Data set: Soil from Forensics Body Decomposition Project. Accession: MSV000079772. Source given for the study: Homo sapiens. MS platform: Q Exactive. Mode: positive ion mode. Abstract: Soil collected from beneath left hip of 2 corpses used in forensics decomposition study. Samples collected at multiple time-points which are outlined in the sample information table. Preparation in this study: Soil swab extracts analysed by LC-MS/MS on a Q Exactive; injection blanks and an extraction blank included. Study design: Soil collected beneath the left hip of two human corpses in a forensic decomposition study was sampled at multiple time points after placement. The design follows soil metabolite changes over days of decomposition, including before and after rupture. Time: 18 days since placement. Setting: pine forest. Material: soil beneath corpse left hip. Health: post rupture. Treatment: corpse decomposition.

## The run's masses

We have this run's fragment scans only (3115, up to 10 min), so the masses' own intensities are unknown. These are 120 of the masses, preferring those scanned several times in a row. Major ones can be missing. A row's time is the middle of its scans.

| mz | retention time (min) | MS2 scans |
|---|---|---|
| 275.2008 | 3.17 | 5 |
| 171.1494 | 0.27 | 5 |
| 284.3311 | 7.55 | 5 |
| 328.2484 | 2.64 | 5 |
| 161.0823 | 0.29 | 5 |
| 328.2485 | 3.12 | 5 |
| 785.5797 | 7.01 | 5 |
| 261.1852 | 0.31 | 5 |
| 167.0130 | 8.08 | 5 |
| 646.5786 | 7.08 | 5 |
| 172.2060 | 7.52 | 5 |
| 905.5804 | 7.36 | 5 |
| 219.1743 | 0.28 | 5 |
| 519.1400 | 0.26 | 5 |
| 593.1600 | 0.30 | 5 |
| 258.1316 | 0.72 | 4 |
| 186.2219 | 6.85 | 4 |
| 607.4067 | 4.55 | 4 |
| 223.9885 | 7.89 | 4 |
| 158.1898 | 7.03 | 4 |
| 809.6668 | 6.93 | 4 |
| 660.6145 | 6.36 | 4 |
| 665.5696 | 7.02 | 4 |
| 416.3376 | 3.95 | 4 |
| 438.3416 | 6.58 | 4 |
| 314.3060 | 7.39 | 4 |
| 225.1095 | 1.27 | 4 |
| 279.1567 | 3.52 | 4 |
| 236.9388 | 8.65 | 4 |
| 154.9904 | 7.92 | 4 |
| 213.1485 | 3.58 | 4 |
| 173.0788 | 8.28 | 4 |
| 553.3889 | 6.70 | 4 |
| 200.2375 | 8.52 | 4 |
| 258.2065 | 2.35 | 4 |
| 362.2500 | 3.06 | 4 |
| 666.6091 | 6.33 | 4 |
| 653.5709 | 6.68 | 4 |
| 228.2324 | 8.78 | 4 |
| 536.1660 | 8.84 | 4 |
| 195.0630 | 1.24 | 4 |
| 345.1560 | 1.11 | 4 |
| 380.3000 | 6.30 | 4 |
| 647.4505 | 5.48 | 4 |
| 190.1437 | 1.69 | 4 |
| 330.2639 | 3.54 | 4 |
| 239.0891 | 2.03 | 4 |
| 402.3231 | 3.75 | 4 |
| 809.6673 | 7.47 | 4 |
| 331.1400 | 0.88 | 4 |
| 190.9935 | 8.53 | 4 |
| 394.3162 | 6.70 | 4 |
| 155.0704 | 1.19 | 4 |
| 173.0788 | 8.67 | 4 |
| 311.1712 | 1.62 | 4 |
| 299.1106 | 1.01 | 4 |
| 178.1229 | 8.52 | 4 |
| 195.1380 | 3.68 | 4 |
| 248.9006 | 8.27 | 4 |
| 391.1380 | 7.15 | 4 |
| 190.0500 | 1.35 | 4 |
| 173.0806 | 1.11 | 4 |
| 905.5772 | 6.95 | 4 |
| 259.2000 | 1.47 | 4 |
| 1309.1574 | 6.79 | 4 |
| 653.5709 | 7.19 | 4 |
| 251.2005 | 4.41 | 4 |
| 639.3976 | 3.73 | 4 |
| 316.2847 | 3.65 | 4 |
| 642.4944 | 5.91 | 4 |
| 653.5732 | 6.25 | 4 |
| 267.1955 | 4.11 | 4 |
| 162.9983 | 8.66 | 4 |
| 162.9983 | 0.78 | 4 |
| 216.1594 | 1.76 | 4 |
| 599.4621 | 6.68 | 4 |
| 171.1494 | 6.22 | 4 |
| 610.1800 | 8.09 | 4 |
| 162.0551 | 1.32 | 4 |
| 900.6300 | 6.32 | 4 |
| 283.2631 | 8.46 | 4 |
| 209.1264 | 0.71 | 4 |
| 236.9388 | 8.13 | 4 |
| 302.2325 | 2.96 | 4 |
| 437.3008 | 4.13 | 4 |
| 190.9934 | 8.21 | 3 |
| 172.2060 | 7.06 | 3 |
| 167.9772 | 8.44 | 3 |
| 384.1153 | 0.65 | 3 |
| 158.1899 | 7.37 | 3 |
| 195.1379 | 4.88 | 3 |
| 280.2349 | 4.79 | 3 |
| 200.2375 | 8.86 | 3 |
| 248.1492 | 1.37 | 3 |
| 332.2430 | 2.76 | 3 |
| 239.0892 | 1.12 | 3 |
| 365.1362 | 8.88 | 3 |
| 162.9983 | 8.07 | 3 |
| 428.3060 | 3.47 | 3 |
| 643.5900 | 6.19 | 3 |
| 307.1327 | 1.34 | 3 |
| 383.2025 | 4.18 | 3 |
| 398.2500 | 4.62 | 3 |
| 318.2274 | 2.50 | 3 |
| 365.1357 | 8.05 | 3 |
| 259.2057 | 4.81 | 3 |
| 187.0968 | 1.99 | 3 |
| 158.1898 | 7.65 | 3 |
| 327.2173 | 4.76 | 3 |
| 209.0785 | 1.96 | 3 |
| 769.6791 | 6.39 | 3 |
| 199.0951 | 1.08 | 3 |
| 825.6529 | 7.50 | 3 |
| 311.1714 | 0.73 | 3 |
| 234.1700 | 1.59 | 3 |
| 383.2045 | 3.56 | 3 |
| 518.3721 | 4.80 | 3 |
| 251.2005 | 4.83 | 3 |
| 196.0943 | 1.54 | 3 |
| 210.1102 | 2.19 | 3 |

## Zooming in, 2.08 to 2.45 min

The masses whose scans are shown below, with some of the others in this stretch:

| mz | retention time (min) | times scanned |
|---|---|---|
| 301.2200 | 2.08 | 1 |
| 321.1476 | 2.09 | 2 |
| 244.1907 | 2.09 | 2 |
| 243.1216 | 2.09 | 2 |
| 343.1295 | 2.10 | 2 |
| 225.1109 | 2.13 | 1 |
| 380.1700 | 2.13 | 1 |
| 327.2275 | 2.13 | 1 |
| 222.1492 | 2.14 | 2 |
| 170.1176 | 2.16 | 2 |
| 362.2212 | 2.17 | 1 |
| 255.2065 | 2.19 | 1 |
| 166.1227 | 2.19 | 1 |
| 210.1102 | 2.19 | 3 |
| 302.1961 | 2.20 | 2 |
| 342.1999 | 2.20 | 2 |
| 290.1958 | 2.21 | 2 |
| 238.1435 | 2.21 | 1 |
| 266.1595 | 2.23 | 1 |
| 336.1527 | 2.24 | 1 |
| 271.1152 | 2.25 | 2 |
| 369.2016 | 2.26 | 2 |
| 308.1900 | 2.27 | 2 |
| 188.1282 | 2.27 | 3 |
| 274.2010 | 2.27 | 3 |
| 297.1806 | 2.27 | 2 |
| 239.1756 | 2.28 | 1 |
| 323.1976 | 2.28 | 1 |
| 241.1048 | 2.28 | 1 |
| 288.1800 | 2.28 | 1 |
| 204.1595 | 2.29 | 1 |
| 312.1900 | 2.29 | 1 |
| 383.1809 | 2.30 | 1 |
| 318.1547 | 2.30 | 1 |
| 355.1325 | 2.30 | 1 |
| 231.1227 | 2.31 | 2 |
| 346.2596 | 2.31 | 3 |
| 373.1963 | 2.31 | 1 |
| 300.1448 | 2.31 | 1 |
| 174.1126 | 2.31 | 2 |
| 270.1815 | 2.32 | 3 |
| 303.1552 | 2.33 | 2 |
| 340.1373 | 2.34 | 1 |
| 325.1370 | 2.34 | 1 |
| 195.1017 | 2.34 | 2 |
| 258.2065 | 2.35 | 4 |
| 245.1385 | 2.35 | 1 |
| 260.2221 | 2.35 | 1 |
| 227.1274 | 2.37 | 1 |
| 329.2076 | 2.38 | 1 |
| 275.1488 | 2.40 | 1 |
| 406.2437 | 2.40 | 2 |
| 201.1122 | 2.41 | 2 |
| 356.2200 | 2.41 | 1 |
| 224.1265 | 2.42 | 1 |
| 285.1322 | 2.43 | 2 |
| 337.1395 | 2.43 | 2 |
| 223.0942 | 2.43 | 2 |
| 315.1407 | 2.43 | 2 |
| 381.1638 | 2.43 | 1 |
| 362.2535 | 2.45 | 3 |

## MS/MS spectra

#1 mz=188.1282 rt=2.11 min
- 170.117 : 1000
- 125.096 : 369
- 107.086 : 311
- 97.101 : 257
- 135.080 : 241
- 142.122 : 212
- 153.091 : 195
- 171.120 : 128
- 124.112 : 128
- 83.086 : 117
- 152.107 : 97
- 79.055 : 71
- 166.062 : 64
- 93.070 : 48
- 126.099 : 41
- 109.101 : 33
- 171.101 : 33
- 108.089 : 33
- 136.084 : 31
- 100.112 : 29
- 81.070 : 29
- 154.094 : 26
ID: [M+H]+ of C9H17NO3; best candidate, uncertain: 9-amino-9-oxononanoic acid, NC(=O)CCCCCCCC(=O)O. Estimated probability 0.52.
Structure candidates for C9H17NO3 [M+H]+, most likely first:
9-amino-9-oxononanoic acid, NC(=O)CCCCCCCC(=O)O (0.52)
8-amino-7-oxononanoic acid, CC(N)C(=O)CCCCCC(=O)O (0.07)
8-amino-2-methyl-8-oxooctanoic acid, CC(CCCCCC(N)=O)C(=O)O (0.05)
something else (0.36)
Annotated peaks:
79.055 C6H7+
83.086 C6H11+
93.070 C7H9+
97.101 C7H13+
107.086 C8H11+
124.112 C8H14N+
135.080 C9H11O+
142.122 C8H16NO+
152.107 C9H14NO+
153.091 C9H13O2+
170.117 C9H16NO2+

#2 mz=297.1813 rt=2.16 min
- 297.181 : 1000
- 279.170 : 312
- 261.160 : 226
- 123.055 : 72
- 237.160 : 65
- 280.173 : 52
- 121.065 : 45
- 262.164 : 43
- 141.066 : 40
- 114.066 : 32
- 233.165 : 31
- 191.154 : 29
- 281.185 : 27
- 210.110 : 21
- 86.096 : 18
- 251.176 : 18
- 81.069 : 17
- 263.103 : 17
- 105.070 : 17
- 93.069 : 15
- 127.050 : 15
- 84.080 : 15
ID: Ion formula C15H25N2O4+; adduct and structure open. Estimated probability 0.99.
Annotated peaks:
81.069 C6H9+
84.080 C5H10N+
86.096 C5H12N+
93.069 C7H9+
105.070 C8H9+
121.065 C8H9O+
123.055 C6H7N2O+
127.050 C5H7N2O2+
141.066 C6H9N2O2+
191.154 C12H19N2+
233.165 C14H21N2O+
237.160 C13H21N2O2+
251.176 C14H23N2O2+
261.160 C15H21N2O2+
279.170 C15H23N2O3+
297.181 C15H25N2O4+ (precursor)

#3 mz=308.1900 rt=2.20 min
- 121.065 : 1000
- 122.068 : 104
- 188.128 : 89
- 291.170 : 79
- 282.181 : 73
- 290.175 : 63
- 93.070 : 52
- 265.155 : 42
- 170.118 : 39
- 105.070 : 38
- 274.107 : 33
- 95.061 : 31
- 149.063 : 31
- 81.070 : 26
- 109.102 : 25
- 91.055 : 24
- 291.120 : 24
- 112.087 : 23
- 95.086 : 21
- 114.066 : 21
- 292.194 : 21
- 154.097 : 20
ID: Small ions: 93.070 C7H9+. Formula candidates: C14H30NO4S+, score 0.16. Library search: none.

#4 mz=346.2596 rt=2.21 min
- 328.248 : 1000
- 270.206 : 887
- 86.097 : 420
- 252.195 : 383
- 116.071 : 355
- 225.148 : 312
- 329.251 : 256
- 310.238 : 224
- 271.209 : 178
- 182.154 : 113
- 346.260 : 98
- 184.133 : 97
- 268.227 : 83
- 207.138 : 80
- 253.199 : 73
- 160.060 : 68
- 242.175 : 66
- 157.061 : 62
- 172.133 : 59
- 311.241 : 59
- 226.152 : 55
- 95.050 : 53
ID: C18H36NO5+; most likely C18H35NO5 as [M+H]+. No structure assigned. A better scan would help confirm this. Estimated probability 0.77.
Annotated peaks:
86.097 C5H12N+
95.050 C6H7O+
116.071 C5H10NO2+
160.060 C6H10NO4+
172.133 C9H18NO2+
182.154 C11H20NO+
184.133 C10H18NO2+
242.175 C13H24NO3+
252.195 C15H26NO2+
268.227 C16H30NO2+
270.206 C15H28NO3+
310.238 C18H32NO3+
328.248 C18H34NO4+
346.260 C18H36NO5+ (precursor)

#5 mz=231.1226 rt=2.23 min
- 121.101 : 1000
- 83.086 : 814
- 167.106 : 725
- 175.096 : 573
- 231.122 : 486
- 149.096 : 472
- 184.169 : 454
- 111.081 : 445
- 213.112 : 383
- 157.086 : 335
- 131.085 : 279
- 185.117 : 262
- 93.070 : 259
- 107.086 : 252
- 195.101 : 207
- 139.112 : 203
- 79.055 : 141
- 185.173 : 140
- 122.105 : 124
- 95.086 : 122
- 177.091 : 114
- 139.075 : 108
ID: Ion formula C11H19O5+; adduct and structure open. Estimated probability 1.00.
Annotated peaks:
79.055 C6H7+
83.086 C6H11+
93.070 C7H9+
95.086 C7H11+
107.086 C8H11+
111.081 C7H11O+
131.085 C10H11+
139.075 C8H11O2+
139.112 C9H15O+
149.096 C10H13O+
157.086 C8H13O3+
167.106 C10H15O2+
175.096 C8H15O4+
177.091 C11H13O2+
185.117 C10H17O3+
195.101 C11H15O3+
213.112 C11H17O4+
231.122 C11H19O5+ (precursor)

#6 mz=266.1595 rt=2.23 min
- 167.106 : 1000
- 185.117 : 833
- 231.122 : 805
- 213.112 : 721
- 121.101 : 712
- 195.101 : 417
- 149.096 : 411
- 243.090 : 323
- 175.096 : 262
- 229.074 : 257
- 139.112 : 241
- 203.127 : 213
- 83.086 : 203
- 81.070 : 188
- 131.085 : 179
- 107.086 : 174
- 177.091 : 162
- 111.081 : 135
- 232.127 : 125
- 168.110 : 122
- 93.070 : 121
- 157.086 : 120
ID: [M+NH4]+ of C11H20O6; a weak lead is 2,3-dihydroxyundecanedioic acid, O=C(O)CCCCCCCC(O)C(O)C(=O)O or something close to it. Estimated probability 0.50.
Structure candidates for C11H20O6 [M+NH4]+, most likely first:
2,3-dihydroxyundecanedioic acid, O=C(O)CCCCCCCC(O)C(O)C(=O)O (0.24)
something else (0.76)
Annotated peaks:
81.070 C6H9+
83.086 C6H11+
93.070 C7H9+
107.086 C8H11+
111.081 C7H11O+
131.085 C10H11+
139.112 C9H15O+
149.096 C10H13O+
157.086 C8H13O3+
167.106 C10H15O2+
175.096 C8H15O4+
177.091 C11H13O2+
185.117 C10H17O3+
195.101 C11H15O3+
203.127 C10H19O4+
213.112 C11H17O4+
231.122 C11H19O5+

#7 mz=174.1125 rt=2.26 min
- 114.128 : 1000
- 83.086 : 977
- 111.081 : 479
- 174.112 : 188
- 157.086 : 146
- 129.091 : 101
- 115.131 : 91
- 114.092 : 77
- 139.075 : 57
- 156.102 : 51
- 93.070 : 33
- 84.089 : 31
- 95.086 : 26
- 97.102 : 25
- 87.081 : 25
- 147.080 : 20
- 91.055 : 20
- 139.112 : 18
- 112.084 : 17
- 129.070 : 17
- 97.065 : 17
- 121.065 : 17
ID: Ion formula C8H16NO3+; adduct and structure open. Estimated probability 1.00.
Annotated peaks:
83.086 C6H11+
111.081 C7H11O+
129.091 C7H13O2+
139.075 C8H11O2+
156.102 C8H14NO2+
157.086 C8H13O3+
174.112 C8H16NO3+ (precursor)

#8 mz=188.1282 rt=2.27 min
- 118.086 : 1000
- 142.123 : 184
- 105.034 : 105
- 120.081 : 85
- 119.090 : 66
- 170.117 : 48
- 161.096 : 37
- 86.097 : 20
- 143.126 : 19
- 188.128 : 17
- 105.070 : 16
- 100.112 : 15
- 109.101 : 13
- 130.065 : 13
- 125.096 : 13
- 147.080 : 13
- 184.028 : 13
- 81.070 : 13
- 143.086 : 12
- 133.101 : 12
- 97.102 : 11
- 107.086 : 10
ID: C9H18NO3+; most likely C9H17NO3 as [M+H]+. No structure assigned. Estimated probability 0.96.
Annotated peaks:
118.086 C5H12NO2+
120.081 C8H10N+
142.123 C8H16NO+
170.117 C9H16NO2+
188.128 C9H18NO3+ (precursor)

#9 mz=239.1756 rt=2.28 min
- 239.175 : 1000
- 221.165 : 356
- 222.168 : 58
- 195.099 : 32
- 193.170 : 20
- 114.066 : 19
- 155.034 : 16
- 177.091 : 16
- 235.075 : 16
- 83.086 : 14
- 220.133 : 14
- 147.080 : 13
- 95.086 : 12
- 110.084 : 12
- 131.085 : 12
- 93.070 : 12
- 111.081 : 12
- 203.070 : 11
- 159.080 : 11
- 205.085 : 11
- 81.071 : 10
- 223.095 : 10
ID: Ion formula C13H23N2O2+; adduct and structure open. Estimated probability 0.96.
Annotated peaks:
193.170 C12H21N2+
221.165 C13H21N2O+
239.175 C13H23N2O2+ (precursor)

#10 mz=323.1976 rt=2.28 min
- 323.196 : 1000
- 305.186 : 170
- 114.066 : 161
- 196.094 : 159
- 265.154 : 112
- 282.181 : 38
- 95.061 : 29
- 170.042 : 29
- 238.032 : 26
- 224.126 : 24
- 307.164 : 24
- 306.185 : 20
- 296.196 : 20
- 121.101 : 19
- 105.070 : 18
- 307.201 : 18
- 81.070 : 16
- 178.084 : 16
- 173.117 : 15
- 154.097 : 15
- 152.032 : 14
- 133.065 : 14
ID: Small ions: 114.066 C4H8N3O+, 105.070 C8H9+, 95.061 C5H7N2+, 81.070 C6H9+. Formula: undetermined. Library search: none.

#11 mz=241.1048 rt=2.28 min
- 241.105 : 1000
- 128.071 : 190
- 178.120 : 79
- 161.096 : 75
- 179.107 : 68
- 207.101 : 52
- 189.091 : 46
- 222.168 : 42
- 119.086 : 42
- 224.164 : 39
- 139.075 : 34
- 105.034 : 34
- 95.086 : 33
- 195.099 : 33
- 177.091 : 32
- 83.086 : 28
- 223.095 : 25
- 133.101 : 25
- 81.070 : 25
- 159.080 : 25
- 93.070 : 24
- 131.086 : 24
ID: Precursor loses H2O to 223.095, CH2O2 to 195.099. Small ions: 131.086 C10H11+, 95.086 C7H11+, 83.086 C6H11+, 81.070 C6H9+. Formula: undetermined. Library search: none.

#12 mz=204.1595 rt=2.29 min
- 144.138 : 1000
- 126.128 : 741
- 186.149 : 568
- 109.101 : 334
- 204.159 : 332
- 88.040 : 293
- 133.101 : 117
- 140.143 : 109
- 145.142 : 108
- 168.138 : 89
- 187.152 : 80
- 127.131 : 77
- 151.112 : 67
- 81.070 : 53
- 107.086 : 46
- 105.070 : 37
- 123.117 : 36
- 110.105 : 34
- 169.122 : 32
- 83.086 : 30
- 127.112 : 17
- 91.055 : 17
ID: Level 3: related to the [M+H]+ ion of 2-amino-3-hydroxynonanoic acid, CCCCCCC(O)C(N)C(=O)O, with +CH2 (+14.0157 Da). (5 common, 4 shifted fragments) That gives C10H21NO3 ([M+H]+). Treat the relationship as a lead only.
Annotated peaks:
81.070 C6H9+
83.086 C6H11+
88.040 C3H6NO2+
107.086 C8H11+
109.101 C8H13+
123.117 C9H15+
126.128 C8H16N+
127.112 C8H15O+
140.143 C9H18N+
144.138 C8H18NO+
151.112 C10H15O+
168.138 C10H18NO+
169.122 C10H17O2+
186.149 C10H20NO2+
204.159 C10H22NO3+ (precursor)

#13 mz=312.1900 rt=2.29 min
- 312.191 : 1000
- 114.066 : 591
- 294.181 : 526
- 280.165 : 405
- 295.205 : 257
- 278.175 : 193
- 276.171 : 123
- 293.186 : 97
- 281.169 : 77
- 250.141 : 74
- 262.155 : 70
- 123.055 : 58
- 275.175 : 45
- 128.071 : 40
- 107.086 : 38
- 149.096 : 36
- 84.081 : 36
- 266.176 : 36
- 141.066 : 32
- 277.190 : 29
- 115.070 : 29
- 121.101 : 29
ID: Tentative composition C15H26N3O4+. Estimated probability 0.81.
Annotated peaks:
84.081 C5H10N+
107.086 C8H11+
114.066 C4H8N3O+
123.055 C6H7N2O+
128.071 C6H10NO2+
141.066 C6H9N2O2+
149.096 C10H13O+
262.155 C14H20N3O2+
276.171 C15H22N3O2+
280.165 C14H22N3O3+
294.181 C15H24N3O3+
312.191 C15H26N3O4+ (precursor)

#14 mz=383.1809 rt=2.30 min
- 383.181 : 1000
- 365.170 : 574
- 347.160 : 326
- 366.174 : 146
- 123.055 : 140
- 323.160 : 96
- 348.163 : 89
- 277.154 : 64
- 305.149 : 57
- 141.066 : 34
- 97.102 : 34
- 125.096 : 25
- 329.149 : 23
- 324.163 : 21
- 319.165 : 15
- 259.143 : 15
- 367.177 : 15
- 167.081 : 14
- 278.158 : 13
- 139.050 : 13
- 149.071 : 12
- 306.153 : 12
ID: C18H27N2O7+; most likely C18H26N2O7 as [M+H]+. No structure assigned. Estimated probability 0.84.
Annotated peaks:
97.102 C7H13+
123.055 C6H7N2O+
141.066 C6H9N2O2+
277.154 C15H21N2O3+
305.149 C16H21N2O4+
323.160 C16H23N2O5+
329.149 C18H21N2O4+
347.160 C18H23N2O5+
365.170 C18H25N2O6+
383.181 C18H27N2O7+ (precursor)

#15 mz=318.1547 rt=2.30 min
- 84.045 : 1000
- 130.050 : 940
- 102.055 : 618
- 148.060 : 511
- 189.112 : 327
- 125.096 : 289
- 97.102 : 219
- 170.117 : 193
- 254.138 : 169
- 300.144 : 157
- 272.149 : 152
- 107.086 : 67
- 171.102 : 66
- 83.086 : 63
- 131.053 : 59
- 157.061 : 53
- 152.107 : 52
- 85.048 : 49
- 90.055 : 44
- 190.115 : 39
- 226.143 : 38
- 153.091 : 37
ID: C14H24NO7+; most likely C14H23NO7 as [M+H]+. No structure assigned. Estimated probability 1.00. Likely class: Carboxylic acids and derivatives.
Structure candidates for C14H23NO7 [M+H]+, most likely first:
O=C(O)CCCCCCCC(=O)NC(CCC(=O)O)C(=O)O (in silico) (0.22)
something else (0.78)
Annotated peaks:
83.086 C6H11+
84.045 C4H6NO+
90.055 C3H8NO2+
97.102 C7H13+
102.055 C4H8NO2+
107.086 C8H11+
130.050 C5H8NO3+
148.060 C5H10NO4+
152.107 C9H14NO+
170.117 C9H16NO2+
171.102 C9H15O3+
189.112 C9H17O4+
254.138 C13H20NO4+
272.149 C13H22NO5+
300.144 C14H22NO6+

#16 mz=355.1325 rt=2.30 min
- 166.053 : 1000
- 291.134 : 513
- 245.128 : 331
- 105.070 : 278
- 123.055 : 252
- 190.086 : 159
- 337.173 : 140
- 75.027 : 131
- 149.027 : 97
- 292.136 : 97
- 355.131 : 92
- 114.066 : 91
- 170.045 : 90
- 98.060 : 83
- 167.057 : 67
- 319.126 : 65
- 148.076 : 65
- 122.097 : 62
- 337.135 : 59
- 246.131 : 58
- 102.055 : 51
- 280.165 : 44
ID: Small ions: 123.055 C6H7N2O+, 122.097 C8H12N+, 114.066 C4H8N3O+, 105.070 C8H9+, 102.055 C4H8NO2+, 98.060 C5H8NO+. Formula candidates: C16H23N2O5S+, score 0.49. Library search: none.

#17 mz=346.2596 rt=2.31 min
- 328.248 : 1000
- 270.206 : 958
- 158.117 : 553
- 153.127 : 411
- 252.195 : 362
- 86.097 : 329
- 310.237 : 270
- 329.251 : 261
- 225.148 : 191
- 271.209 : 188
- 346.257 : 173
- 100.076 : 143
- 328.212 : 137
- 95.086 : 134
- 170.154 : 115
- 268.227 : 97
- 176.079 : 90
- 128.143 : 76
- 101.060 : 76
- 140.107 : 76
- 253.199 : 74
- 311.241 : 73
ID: C18H36NO5+; most likely C18H35NO5 as [M+H]+. No structure assigned. Estimated probability 0.91.
Structure candidates for C18H35NO5 [M+H]+, most likely first:
CC1CCCC(C)(O)CCCN(C)C(C)C(O)C(C)(O)COC1=O (0.06)
CC1CNC(C)C(O)C(C)(O)COC(=O)C(C)CCCC(C)(O)C1 (0.03)
CCC1OC(=O)C(C)CCCC(C)(O)CCCNC(C)C(O)C1O (0.03)
something else (0.88)
Annotated peaks:
86.097 C5H12N+
95.086 C7H11+
100.076 C5H10NO+
101.060 C5H9O2+
128.143 C8H18N+
140.107 C8H14NO+
153.127 C10H17O+
158.117 C8H16NO2+
170.154 C10H20NO+
252.195 C15H26NO2+
268.227 C16H30NO2+
270.206 C15H28NO3+
310.237 C18H32NO3+
328.248 C18H34NO4+
346.257 C18H36NO5+ (precursor)

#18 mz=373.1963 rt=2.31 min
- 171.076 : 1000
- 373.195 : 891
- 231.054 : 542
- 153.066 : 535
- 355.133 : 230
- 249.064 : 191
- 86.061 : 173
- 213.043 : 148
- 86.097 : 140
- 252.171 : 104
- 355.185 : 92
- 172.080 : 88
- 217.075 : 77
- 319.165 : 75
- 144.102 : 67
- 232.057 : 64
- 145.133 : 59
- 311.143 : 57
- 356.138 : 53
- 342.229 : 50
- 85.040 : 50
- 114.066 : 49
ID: Small ions: 171.076 C7H11N2O3+, 144.102 C7H14NO2+, 86.097 C5H12N+, 86.061 C4H8NO+. Formula: undetermined. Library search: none.

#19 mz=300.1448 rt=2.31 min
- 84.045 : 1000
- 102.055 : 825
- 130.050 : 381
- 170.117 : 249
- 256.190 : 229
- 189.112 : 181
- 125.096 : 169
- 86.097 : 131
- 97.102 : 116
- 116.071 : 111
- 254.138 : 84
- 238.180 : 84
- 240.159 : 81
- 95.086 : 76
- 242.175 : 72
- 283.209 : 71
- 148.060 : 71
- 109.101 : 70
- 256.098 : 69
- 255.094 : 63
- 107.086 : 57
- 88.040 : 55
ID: Appears at about the same time as scan 15, and together they fit one molecule, C14H23NO7, as [M+H]+ there and [M+H-H2O]+ here. That would make the ion C14H22NO6+.
Annotated peaks:
84.045 C4H6NO+
86.097 C5H12N+
88.040 C3H6NO2+
95.086 C7H11+
97.102 C7H13+
102.055 C4H8NO2+
107.086 C8H11+
109.101 C8H13+
116.071 C5H10NO2+
130.050 C5H8NO3+
148.060 C5H10NO4+
170.117 C9H16NO2+
189.112 C9H17O4+
254.138 C13H20NO4+

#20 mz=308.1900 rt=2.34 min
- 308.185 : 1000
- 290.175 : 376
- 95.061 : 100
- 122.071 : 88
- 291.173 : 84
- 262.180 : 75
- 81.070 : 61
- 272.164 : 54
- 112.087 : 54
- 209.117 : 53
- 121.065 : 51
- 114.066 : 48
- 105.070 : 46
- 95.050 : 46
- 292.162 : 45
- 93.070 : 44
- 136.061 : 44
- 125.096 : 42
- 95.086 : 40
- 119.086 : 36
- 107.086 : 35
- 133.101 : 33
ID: Small ions: 122.071 C6H8N3+, 119.086 C9H11+, 112.087 C5H10N3+, 107.086 C8H11+, 105.070 C8H9+, 95.086 C7H11+, 95.061 C5H7N2+, 95.050 C6H7O+, 93.070 C7H9+, 81.070 C6H9+. Formula: undetermined. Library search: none.

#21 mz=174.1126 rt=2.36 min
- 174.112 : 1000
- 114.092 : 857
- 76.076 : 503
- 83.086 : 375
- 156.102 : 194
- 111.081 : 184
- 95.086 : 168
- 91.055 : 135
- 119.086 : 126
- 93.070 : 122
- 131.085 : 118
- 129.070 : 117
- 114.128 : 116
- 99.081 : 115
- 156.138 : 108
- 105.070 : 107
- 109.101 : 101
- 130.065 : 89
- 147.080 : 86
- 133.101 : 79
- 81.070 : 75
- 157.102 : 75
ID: Ion formula C8H16NO3+; adduct and structure open. Estimated probability 0.97.
Annotated peaks:
76.076 C3H10NO+
81.070 C6H9+
83.086 C6H11+
91.055 C7H7+
93.070 C7H9+
95.086 C7H11+
99.081 C6H11O+
111.081 C7H11O+
114.092 C6H12NO+
156.102 C8H14NO2+
174.112 C8H16NO3+ (precursor)

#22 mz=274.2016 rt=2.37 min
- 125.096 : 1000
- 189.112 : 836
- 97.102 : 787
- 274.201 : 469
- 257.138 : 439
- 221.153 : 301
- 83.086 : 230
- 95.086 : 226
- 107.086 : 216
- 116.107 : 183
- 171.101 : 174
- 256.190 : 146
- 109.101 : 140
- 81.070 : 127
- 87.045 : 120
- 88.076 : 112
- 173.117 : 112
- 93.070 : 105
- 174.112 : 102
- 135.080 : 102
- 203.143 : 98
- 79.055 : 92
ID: Ion formula C14H28NO4+; adduct and structure open. Estimated probability 0.99.
Annotated peaks:
79.055 C6H7+
81.070 C6H9+
83.086 C6H11+
87.045 C4H7O2+
93.070 C7H9+
95.086 C7H11+
97.102 C7H13+
107.086 C8H11+
109.101 C8H13+
135.080 C9H11O+
171.101 C9H15O3+
173.117 C9H17O3+
189.112 C9H17O4+
203.143 C14H19O+
221.153 C14H21O2+
256.190 C14H26NO3+
274.201 C14H28NO4+ (precursor)

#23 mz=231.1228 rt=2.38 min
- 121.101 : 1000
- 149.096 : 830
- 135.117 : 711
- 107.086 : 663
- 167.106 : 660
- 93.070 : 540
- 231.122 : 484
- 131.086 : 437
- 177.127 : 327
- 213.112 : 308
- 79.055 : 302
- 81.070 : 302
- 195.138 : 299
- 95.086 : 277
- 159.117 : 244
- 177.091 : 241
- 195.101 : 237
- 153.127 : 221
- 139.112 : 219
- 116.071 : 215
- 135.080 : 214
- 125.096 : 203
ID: Appears at about the same time as scan 6, and the two masses fit one molecule, C11H20O6, as [M+NH4]+ there and [M+H-H2O]+ here. So this ion is probably C11H19O5+.
Annotated peaks:
79.055 C6H7+
81.070 C6H9+
93.070 C7H9+
95.086 C7H11+
107.086 C8H11+
131.086 C10H11+
135.080 C9H11O+
139.112 C9H15O+
149.096 C10H13O+
153.127 C10H17O+
167.106 C10H15O2+
177.091 C11H13O2+
195.101 C11H15O3+
213.112 C11H17O4+
231.122 C11H19O5+ (precursor)

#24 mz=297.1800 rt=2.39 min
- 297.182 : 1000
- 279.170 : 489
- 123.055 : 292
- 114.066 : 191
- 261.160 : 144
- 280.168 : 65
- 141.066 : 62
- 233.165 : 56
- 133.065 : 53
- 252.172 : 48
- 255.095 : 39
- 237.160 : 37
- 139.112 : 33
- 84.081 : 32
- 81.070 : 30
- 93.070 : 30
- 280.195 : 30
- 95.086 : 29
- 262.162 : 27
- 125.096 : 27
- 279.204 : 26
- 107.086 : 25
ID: Ion formula C15H25N2O4+; adduct and structure open. Estimated probability 0.99.
Annotated peaks:
81.070 C6H9+
84.081 C5H10N+
93.070 C7H9+
95.086 C7H11+
107.086 C8H11+
123.055 C6H7N2O+
133.065 C9H9O+
139.112 C9H15O+
141.066 C6H9N2O2+
233.165 C14H21N2O+
237.160 C13H21N2O2+
261.160 C15H21N2O2+
279.170 C15H23N2O3+
297.182 C15H25N2O4+ (precursor)

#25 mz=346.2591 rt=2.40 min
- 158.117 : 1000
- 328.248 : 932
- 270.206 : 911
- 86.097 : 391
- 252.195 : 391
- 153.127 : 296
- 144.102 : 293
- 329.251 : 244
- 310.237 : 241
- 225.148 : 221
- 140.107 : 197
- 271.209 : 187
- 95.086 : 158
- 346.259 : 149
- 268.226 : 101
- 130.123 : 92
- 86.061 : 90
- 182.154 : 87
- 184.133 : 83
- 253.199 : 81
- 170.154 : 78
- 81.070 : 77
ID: C18H36NO5+; most likely C18H35NO5 as [M+H]+. No structure assigned. Estimated probability 0.91.
Structure candidates for C18H35NO5 [M+H]+, most likely first:
CC1CCCC(C)(O)CCCN(C)C(C)C(O)C(C)(O)COC1=O (0.06)
CC1CNC(C)C(O)C(C)(O)COC(=O)C(C)CCCC(C)(O)C1 (0.03)
CCC1OC(=O)C(C)CCCC(C)(O)CCCNC(C)C(O)C1O (0.03)
something else (0.88)
Annotated peaks:
81.070 C6H9+
86.061 C4H8NO+
86.097 C5H12N+
95.086 C7H11+
130.123 C7H16NO+
140.107 C8H14NO+
144.102 C7H14NO2+
153.127 C10H17O+
158.117 C8H16NO2+
170.154 C10H20NO+
182.154 C11H20NO+
184.133 C10H18NO2+
252.195 C15H26NO2+
270.206 C15H28NO3+
310.237 C18H32NO3+
328.248 C18H34NO4+
346.259 C18H36NO5+ (precursor)

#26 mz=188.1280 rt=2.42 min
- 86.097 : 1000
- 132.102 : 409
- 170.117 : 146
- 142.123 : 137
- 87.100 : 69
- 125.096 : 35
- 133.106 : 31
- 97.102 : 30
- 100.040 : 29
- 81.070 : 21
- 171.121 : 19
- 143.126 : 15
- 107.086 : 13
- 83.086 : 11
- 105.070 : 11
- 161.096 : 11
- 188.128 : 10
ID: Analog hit: N-acetyl-l-leucine | CC(=O)NC(CC(C)C)C(=O)O | [M+H]+ | delta +14.0157 | +CH2. (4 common, 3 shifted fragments) Formula C9H17NO3, [M+H]+. Reads as one more CH2 (methylated form or homolog).
Annotated peaks:
86.097 C5H12N+
132.102 C6H14NO2+
142.123 C8H16NO+
170.117 C9H16NO2+
188.128 C9H18NO3+ (precursor)

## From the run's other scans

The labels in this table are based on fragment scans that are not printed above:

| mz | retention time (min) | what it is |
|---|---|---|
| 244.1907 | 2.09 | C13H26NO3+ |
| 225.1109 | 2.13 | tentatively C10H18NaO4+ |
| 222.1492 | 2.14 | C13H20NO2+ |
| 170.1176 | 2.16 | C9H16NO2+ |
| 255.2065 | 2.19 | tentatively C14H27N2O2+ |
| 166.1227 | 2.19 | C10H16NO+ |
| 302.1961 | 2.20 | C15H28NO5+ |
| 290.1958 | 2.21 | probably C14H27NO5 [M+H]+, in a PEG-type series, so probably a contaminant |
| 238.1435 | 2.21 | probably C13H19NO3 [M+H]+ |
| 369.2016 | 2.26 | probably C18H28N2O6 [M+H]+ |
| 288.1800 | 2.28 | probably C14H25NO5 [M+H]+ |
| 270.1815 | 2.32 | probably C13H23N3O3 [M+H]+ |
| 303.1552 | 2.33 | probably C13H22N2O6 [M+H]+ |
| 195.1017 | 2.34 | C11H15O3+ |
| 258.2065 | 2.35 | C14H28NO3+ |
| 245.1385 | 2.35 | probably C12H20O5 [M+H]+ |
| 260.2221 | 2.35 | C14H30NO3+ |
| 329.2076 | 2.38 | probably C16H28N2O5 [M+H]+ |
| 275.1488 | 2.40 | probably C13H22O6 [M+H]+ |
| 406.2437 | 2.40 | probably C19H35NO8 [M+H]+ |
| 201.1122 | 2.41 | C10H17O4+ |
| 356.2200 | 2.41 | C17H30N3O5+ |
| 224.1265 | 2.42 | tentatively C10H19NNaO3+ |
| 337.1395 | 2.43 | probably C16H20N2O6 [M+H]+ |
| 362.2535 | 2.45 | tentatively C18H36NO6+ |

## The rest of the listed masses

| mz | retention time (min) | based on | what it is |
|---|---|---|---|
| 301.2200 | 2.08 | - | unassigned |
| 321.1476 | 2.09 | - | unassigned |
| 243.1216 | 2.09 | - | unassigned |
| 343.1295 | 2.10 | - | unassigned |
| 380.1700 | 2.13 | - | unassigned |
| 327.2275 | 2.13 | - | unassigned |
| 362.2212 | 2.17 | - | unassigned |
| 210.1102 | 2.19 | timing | probably [M+Na]+ of the molecule that gives 188.1282 (tentatively 9-amino-9-oxononanoic acid) |
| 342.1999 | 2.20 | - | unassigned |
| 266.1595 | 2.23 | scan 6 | tentatively 2,3-dihydroxyundecanedioic acid or an isomer, C11H20O6 [M+NH4]+ |
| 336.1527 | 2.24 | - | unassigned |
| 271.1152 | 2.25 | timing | probably [M+Na]+ of the molecule that gives 266.1595 (tentatively 2,3-dihydroxyundecanedioic acid or an isomer) |
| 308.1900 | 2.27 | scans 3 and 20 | unassigned |
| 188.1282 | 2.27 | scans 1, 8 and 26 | tentatively 9-amino-9-oxononanoic acid, C9H17NO3 [M+H]+ |
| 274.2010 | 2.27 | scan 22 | C14H28NO4+ |
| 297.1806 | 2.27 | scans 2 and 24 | C15H25N2O4+ |
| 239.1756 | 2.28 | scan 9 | C13H23N2O2+ |
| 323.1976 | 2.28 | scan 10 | unassigned |
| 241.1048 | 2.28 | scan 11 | unassigned |
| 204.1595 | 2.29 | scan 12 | probably C10H21NO3 [M+H]+ |
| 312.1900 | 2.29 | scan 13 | tentatively C15H26N3O4+ |
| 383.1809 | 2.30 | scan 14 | probably C18H26N2O7 [M+H]+ |
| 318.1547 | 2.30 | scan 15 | probably C14H23NO7 [M+H]+ |
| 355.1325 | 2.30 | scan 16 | unassigned |
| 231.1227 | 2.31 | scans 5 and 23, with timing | probably [M+H-H2O]+ of the molecule that gives 266.1595 (tentatively 2,3-dihydroxyundecanedioic acid or an isomer) |
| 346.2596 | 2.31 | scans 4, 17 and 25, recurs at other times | probably C18H35NO5 [M+H]+ (perhaps background, or a peak's tail) |
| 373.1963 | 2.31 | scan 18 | unassigned |
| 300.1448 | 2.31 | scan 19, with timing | probably [M+H-H2O]+ of the molecule that gives 318.1547 (C14H23NO7) |
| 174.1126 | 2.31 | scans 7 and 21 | C8H16NO3+ |
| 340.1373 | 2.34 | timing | probably [M+Na]+ of the molecule that gives 318.1547 (C14H23NO7) |
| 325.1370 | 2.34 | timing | probably [M+Na]+ of the molecule that gives 303.1552 (C13H22N2O6) |
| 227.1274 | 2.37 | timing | probably [M+H-H2O]+ of the molecule that gives 245.1385 (C12H20O5) |
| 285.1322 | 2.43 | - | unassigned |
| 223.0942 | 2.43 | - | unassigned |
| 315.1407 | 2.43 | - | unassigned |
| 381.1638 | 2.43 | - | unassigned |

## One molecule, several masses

- At 2.23 min, 3 masses probably come from one molecule, tentatively 2,3-dihydroxyundecanedioic acid or an isomer (C11H20O6): 266.1595 [M+NH4]+, 271.1152 [M+Na]+ and 231.1227 [M+H-H2O]+.
- At 2.27 min, 2 masses probably come from one molecule, tentatively 9-amino-9-oxononanoic acid (C9H17NO3): 188.1282 [M+H]+ and 210.1102 [M+Na]+.
- At 2.30 min, 3 masses probably come from one molecule, C14H23NO7: 318.1547 [M+H]+, 340.1373 [M+Na]+ and 300.1448 [M+H-H2O]+.
- At 2.33 min, 2 masses probably come from one molecule, C13H22N2O6: 303.1552 [M+H]+ and 325.1370 [M+Na]+.
- At 2.35 min, 2 masses probably come from one molecule, C12H20O5: 245.1385 [M+H]+ and 227.1274 [M+H-H2O]+.